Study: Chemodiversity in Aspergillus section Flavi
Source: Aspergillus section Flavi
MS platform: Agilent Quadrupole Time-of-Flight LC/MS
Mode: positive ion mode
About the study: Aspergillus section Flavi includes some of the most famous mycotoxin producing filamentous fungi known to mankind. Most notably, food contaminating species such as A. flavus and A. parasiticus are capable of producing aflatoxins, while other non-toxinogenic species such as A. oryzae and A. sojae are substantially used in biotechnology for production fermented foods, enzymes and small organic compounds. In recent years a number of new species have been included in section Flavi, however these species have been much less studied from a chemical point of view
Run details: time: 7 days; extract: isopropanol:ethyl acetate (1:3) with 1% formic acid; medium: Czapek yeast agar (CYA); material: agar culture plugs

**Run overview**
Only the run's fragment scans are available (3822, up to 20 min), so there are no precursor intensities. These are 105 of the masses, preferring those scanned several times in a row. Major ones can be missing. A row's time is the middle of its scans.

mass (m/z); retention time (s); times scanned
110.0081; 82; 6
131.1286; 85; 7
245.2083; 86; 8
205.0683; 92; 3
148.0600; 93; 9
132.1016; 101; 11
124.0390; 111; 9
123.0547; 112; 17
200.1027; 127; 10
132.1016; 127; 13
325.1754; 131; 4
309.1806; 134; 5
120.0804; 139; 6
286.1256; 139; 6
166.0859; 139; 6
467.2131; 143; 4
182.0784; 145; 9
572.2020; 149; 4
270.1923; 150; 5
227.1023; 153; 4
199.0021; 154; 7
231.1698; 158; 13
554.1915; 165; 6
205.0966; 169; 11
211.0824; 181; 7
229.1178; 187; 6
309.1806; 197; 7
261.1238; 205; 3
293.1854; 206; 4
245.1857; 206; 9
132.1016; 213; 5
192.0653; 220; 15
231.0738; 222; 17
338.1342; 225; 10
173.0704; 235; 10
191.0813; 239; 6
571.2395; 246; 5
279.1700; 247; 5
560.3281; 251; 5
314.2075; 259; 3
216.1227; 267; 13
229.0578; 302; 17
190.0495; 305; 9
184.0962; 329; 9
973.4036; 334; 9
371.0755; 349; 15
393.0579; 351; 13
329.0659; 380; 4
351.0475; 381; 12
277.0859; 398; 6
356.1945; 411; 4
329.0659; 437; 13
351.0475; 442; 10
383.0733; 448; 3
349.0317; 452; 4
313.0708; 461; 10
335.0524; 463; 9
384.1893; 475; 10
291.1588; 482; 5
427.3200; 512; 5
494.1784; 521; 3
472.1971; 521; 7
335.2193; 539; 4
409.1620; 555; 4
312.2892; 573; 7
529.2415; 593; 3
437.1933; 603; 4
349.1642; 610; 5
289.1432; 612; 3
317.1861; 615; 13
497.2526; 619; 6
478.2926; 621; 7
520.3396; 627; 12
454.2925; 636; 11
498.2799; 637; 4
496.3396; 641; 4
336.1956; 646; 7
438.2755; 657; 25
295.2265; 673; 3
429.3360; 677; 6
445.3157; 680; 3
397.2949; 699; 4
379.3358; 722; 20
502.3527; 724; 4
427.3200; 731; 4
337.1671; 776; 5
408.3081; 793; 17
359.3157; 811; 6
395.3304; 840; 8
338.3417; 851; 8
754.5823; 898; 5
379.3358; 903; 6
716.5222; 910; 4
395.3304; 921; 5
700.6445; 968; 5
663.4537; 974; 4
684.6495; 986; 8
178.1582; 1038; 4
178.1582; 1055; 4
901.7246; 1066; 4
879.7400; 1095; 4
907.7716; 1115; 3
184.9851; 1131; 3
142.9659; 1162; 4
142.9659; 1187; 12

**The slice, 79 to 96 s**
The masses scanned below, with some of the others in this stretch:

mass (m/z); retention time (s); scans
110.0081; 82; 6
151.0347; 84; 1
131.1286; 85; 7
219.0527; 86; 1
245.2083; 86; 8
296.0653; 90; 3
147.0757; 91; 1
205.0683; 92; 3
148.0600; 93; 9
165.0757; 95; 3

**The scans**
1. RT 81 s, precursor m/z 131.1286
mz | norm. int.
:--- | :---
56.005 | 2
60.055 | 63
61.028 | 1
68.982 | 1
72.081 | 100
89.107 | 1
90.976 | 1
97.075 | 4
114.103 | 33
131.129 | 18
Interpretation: C5H14N4, seen as [M+H]+; assigned to Agmatine, N=C(N)NCCCCN.
Fragment ions:
  72.081 C4H10N+ (*CCCCN)
  114.103 C5H12N3+
  131.129 precursor
Candidates for C5H14N4 [M+H]+, with the chance of each:
  Agmatine, N=C(N)NCCCCN: 0.95
  not listed: 0.05

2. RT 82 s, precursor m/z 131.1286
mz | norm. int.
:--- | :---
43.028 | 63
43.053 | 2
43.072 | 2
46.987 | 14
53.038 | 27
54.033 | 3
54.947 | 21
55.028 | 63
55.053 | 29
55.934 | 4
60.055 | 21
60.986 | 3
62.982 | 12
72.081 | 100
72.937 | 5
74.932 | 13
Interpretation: Tentative: Agmatine (C5H14N4, [M+H]+), N=C(N)NCCCCN, or a close isomer.
Fragment ions:
  55.028 C2H3N2+
  72.081 C4H10N+

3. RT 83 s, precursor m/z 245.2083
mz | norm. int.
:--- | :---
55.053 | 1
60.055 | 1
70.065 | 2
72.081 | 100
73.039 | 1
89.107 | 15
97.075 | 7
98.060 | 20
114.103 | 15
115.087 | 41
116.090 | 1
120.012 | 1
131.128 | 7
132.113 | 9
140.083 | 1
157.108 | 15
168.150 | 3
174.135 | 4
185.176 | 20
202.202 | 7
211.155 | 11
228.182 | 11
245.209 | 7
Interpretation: C10H25N6O+; most likely C10H24N6O as [M+H]+. No structure assigned. Likely class: Carboxylic acids and derivatives.
Fragment ions:
  72.081 C4H10N+
  89.107 C4H13N2+
  97.075 C5H9N2+
  98.060 C5H8NO+
  114.103 C5H12N3+
  115.087 C5H11N2O+
  131.128 C5H15N4+
  132.113 C5H14N3O+
  157.108 C6H13N4O+
  174.135 C6H16N5O+
  185.176 C9H21N4+
  202.202 C9H24N5+
  228.182 C10H22N5O+
  245.209 precursor

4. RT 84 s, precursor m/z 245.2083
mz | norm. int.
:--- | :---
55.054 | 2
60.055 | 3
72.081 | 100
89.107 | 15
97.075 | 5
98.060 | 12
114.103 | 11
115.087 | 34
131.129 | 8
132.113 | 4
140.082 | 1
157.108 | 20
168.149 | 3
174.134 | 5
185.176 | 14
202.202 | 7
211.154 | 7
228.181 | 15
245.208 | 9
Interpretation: C10H25N6O+; most likely C10H24N6O as [M+H]+. No structure assigned.
Fragment ions:
  72.081 C4H10N+
  89.107 C4H13N2+
  97.075 C5H9N2+
  98.060 C5H8NO+
  114.103 C5H12N3+
  115.087 C5H11N2O+
  131.129 C5H15N4+
  132.113 C5H14N3O+
  157.108 C6H13N4O+
  174.134 C6H16N5O+
  185.176 C9H21N4+
  202.202 C9H24N5+
  228.181 C10H22N5O+
  245.208 precursor

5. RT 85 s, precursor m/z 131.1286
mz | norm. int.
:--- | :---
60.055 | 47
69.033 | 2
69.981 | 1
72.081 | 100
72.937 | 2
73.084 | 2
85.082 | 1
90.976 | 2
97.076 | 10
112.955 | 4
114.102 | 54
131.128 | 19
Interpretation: C5H14N4, seen as [M+H]+; assigned to Agmatine, N=C(N)NCCCCN. Likely class: Organonitrogen compounds.
Fragment ions:
  72.081 C4H10N+ (*CCCCN)
  114.102 C5H12N3+
  131.128 precursor
Candidates for C5H14N4 [M+H]+, with the chance of each:
  Agmatine, N=C(N)NCCCCN: 0.95
  not listed: 0.05

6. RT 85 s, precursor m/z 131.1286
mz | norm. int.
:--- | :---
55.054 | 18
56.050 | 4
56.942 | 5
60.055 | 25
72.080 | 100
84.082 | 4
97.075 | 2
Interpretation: C5H14N4, seen as [M+H]+; assigned to Agmatine, N=C(N)NCCCCN.
Fragment ions:
  56.050 C3H6N+
  72.080 C4H10N+ (*CCCCN)
Candidates for C5H14N4 [M+H]+, with the chance of each:
  Agmatine, N=C(N)NCCCCN: 0.91
  not listed: 0.09

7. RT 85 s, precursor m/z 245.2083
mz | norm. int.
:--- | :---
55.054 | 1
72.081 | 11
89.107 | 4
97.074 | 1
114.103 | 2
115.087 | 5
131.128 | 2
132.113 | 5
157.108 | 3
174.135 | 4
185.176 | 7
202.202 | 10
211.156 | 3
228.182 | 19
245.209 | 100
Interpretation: C10H25N6O+; most likely C10H24N6O as [M+H]+. No structure assigned.
Fragment ions:
  72.081 C4H10N+
  89.107 C4H13N2+
  115.087 C5H11N2O+
  131.128 C5H15N4+
  132.113 C5H14N3O+
  157.108 C6H13N4O+
  174.135 C6H16N5O+
  185.176 C9H21N4+
  202.202 C9H24N5+
  228.182 C10H22N5O+
  245.209 precursor
Candidates for C10H24N6O [M+H]+, with the chance of each:
  N=C(NCCCCN)NCCCCNC(N)=O (in silico): 0.13
  not listed: 0.87

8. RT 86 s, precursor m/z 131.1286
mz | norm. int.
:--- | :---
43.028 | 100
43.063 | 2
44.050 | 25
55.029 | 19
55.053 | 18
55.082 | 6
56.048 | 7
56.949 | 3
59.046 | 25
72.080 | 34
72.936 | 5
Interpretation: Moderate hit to Agmatine, C(CCCN)NC(=N)N; C5H14N4 as [M+H]+. The formula is firmer than the structure.
Fragment ions:
  44.050 C2H6N+
  55.029 C2H3N2+
  72.080 C4H10N+

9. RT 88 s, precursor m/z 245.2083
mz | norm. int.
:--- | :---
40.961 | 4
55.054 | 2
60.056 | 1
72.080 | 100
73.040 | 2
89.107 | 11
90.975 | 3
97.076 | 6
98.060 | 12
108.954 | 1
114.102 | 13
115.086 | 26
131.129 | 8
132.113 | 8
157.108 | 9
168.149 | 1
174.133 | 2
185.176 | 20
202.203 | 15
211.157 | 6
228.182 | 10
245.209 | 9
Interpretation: C10H25N6O+; most likely C10H24N6O as [M+H]+. No structure assigned.
Fragment ions:
  72.080 C4H10N+
  89.107 C4H13N2+
  97.076 C5H9N2+
  98.060 C5H8NO+
  114.102 C5H12N3+
  115.086 C5H11N2O+
  131.129 C5H15N4+
  132.113 C5H14N3O+
  157.108 C6H13N4O+
  185.176 C9H21N4+
  202.203 C9H24N5+
  228.182 C10H22N5O+
  245.209 precursor

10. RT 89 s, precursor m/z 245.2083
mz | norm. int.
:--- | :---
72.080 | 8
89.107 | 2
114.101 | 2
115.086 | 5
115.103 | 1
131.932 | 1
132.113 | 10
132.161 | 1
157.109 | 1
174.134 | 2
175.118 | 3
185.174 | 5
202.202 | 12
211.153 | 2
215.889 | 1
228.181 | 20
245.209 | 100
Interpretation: C10H25N6O+; most likely C10H24N6O as [M+H]+. No structure assigned. Likely class: Carboximidic acids and derivatives.
Fragment ions:
  72.080 C4H10N+
  89.107 C4H13N2+
  114.101 C5H12N3+
  115.086 C5H11N2O+
  132.113 C5H14N3O+
  157.109 C6H13N4O+
  174.134 C6H16N5O+
  202.202 C9H24N5+
  228.181 C10H22N5O+
  245.209 precursor
Candidates for C10H24N6O [M+H]+, with the chance of each:
  N=C(NCCCCN)NCCCCNC(N)=O (in silico): 0.13
  not listed: 0.87

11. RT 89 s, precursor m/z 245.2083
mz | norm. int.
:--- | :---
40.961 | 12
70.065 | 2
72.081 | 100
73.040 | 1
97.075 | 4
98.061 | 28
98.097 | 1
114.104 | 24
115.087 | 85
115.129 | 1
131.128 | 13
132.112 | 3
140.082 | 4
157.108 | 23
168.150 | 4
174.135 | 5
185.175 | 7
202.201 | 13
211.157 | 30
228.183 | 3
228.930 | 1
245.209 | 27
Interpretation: C10H25N6O+; most likely C10H24N6O as [M+H]+. No structure assigned.
Fragment ions:
  72.081 C4H10N+
  98.061 C5H8NO+
  115.087 C5H11N2O+
  131.128 C5H15N4+
  157.108 C6H13N4O+
  168.150 C9H18N3+
  174.135 C6H16N5O+
  185.175 C9H21N4+
  202.201 C9H24N5+
  245.209 precursor

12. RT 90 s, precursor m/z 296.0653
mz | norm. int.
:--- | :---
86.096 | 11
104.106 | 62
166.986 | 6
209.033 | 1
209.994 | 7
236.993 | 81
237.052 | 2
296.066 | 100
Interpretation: C8H20NO6P, seen as [M+K]+; assigned to Glycero-3-phosphocholine, C[N+](C)(C)CCOP(=O)([O-])OCC(O)CO.
Fragment ions:
  86.096 C5H12N+
  104.106 C5H14NO+ choline
  166.986 C2H9KO4P+
  236.993 C5H11KO6P+ (*CCOP(=O)([O-])OCC(O)CO)
  296.066 precursor
Candidates for C8H20NO6P [M+K]+, with the chance of each:
  Glycero-3-phosphocholine, C[N+](C)(C)CCOP(=O)([O-])OCC(O)CO: 0.93
  not listed: 0.07

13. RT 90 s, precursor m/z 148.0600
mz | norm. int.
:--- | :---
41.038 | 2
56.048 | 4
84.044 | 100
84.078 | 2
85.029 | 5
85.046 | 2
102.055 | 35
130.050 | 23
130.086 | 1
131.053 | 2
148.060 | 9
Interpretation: [M+H]+, C5H9NO4, OC(=O)C(N)CCC(=O)O, glutamic acid [level 2].
Fragment ions:
  84.044 C4H6NO+
  85.029 C4H5O2+
  102.055 C4H8NO2+
  130.050 C5H8NO3+
  148.060 precursor

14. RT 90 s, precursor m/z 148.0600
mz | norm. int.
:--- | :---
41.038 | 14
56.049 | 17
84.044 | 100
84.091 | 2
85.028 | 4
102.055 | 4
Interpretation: Putatively glutamic acid (C5H9NO4, [M+H]+): O=C(O)C(N)CCC(=O)O.
Fragment ions:
  41.038 C3H5+
  56.049 C3H6N+
  84.044 C4H6NO+
  85.028 C4H5O2+
  102.055 C4H8NO2+

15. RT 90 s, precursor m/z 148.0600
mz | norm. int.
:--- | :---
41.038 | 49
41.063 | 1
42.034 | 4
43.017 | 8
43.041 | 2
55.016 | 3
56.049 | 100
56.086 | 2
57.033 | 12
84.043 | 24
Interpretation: Neutral formula C5H9NO4 ([M+H]+); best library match glutamic acid, SMILES NC(CCC(=O)O)C(=O)O.
Fragment ions:
  41.038 C3H5+
  42.034 C2H4N+
  56.049 C3H6N+
  84.043 C4H6NO+

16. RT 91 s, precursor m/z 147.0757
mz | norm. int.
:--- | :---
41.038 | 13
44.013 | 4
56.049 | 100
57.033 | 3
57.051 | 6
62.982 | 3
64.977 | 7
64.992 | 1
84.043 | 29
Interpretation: [M+H]+ of C5H10N2O3. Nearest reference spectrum Glutamine, NC(CCC(=N)O)C(=O)O; the fit is partial, so an isomer is as likely.
Fragment ions:
  41.038 C3H5+
  44.013 CH2NO+
  56.049 C3H6N+
  57.033 C3H5O+
  84.043 C4H6NO+

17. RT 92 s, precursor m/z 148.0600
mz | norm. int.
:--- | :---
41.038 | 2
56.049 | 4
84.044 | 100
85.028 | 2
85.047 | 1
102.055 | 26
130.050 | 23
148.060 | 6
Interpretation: Putatively glutamic acid (C5H9NO4, [M+H]+): NC(CCC(=O)O)C(=O)O.
Fragment ions:
  56.049 C3H6N+
  84.044 C4H6NO+
  85.028 C4H5O2+
  102.055 C4H8NO2+
  130.050 C5H8NO3+
  148.060 precursor

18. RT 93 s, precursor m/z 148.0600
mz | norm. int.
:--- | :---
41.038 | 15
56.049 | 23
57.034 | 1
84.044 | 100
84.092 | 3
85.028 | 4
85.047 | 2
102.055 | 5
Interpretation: glutamic acid, C5H9NO4, [M+H]+, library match (level 2). SMILES C(N)(CCC(=O)O)C(=O)O.
Fragment ions:
  41.038 C3H5+
  56.049 C3H6N+
  84.044 C4H6NO+
  85.028 C4H5O2+
  102.055 C4H8NO2+

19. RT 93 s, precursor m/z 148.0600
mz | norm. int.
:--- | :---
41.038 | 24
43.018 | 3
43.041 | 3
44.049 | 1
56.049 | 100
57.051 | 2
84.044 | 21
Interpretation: Ion formula C5H10NO4+; adduct and structure open. Likely class: Carboxylic acids and derivatives.
Fragment ions:
  41.038 C3H5+
  56.049 C3H6N+
  84.044 C4H6NO+

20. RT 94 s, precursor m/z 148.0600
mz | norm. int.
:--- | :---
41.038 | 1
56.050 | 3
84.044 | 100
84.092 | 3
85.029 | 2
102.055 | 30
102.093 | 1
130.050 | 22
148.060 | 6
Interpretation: Level 2: glutamic acid | C5H9NO4 | [M+H]+ | NC(CCC(=O)O)C(=O)O.
Fragment ions:
  56.050 C3H6N+
  84.044 C4H6NO+
  85.029 C4H5O2+
  102.055 C4H8NO2+
  130.050 C5H8NO3+
  148.060 precursor

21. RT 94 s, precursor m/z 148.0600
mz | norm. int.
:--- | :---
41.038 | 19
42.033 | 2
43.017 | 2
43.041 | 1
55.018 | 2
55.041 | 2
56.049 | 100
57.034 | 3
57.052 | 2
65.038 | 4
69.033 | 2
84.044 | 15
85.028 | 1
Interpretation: C5H9NO4, seen as [M+H]+. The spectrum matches glutamic acid, NC(CCC(=O)O)C(=O)O (MSI level 2).
Fragment ions:
  41.038 C3H5+
  43.017 C2H3O+
  56.049 C3H6N+
  84.044 C4H6NO+

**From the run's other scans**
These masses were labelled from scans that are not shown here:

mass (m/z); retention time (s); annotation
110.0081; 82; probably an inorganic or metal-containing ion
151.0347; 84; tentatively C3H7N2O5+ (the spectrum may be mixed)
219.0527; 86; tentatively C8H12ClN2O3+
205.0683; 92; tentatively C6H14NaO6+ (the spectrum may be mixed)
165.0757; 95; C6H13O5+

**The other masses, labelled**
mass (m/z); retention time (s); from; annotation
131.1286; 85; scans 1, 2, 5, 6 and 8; Agmatine, C5H14N4 [M+H]+
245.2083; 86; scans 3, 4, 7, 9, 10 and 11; probably C10H24N6O [M+H]+
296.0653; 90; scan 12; Glycero-3-phosphocholine, C8H20NO6P [M+K]+
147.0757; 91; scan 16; tentatively Glutamine or an isomer, C5H10N2O3 [M+H]+
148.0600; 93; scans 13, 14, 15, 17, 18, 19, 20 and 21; putatively glutamic acid, C5H9NO4 [M+H]+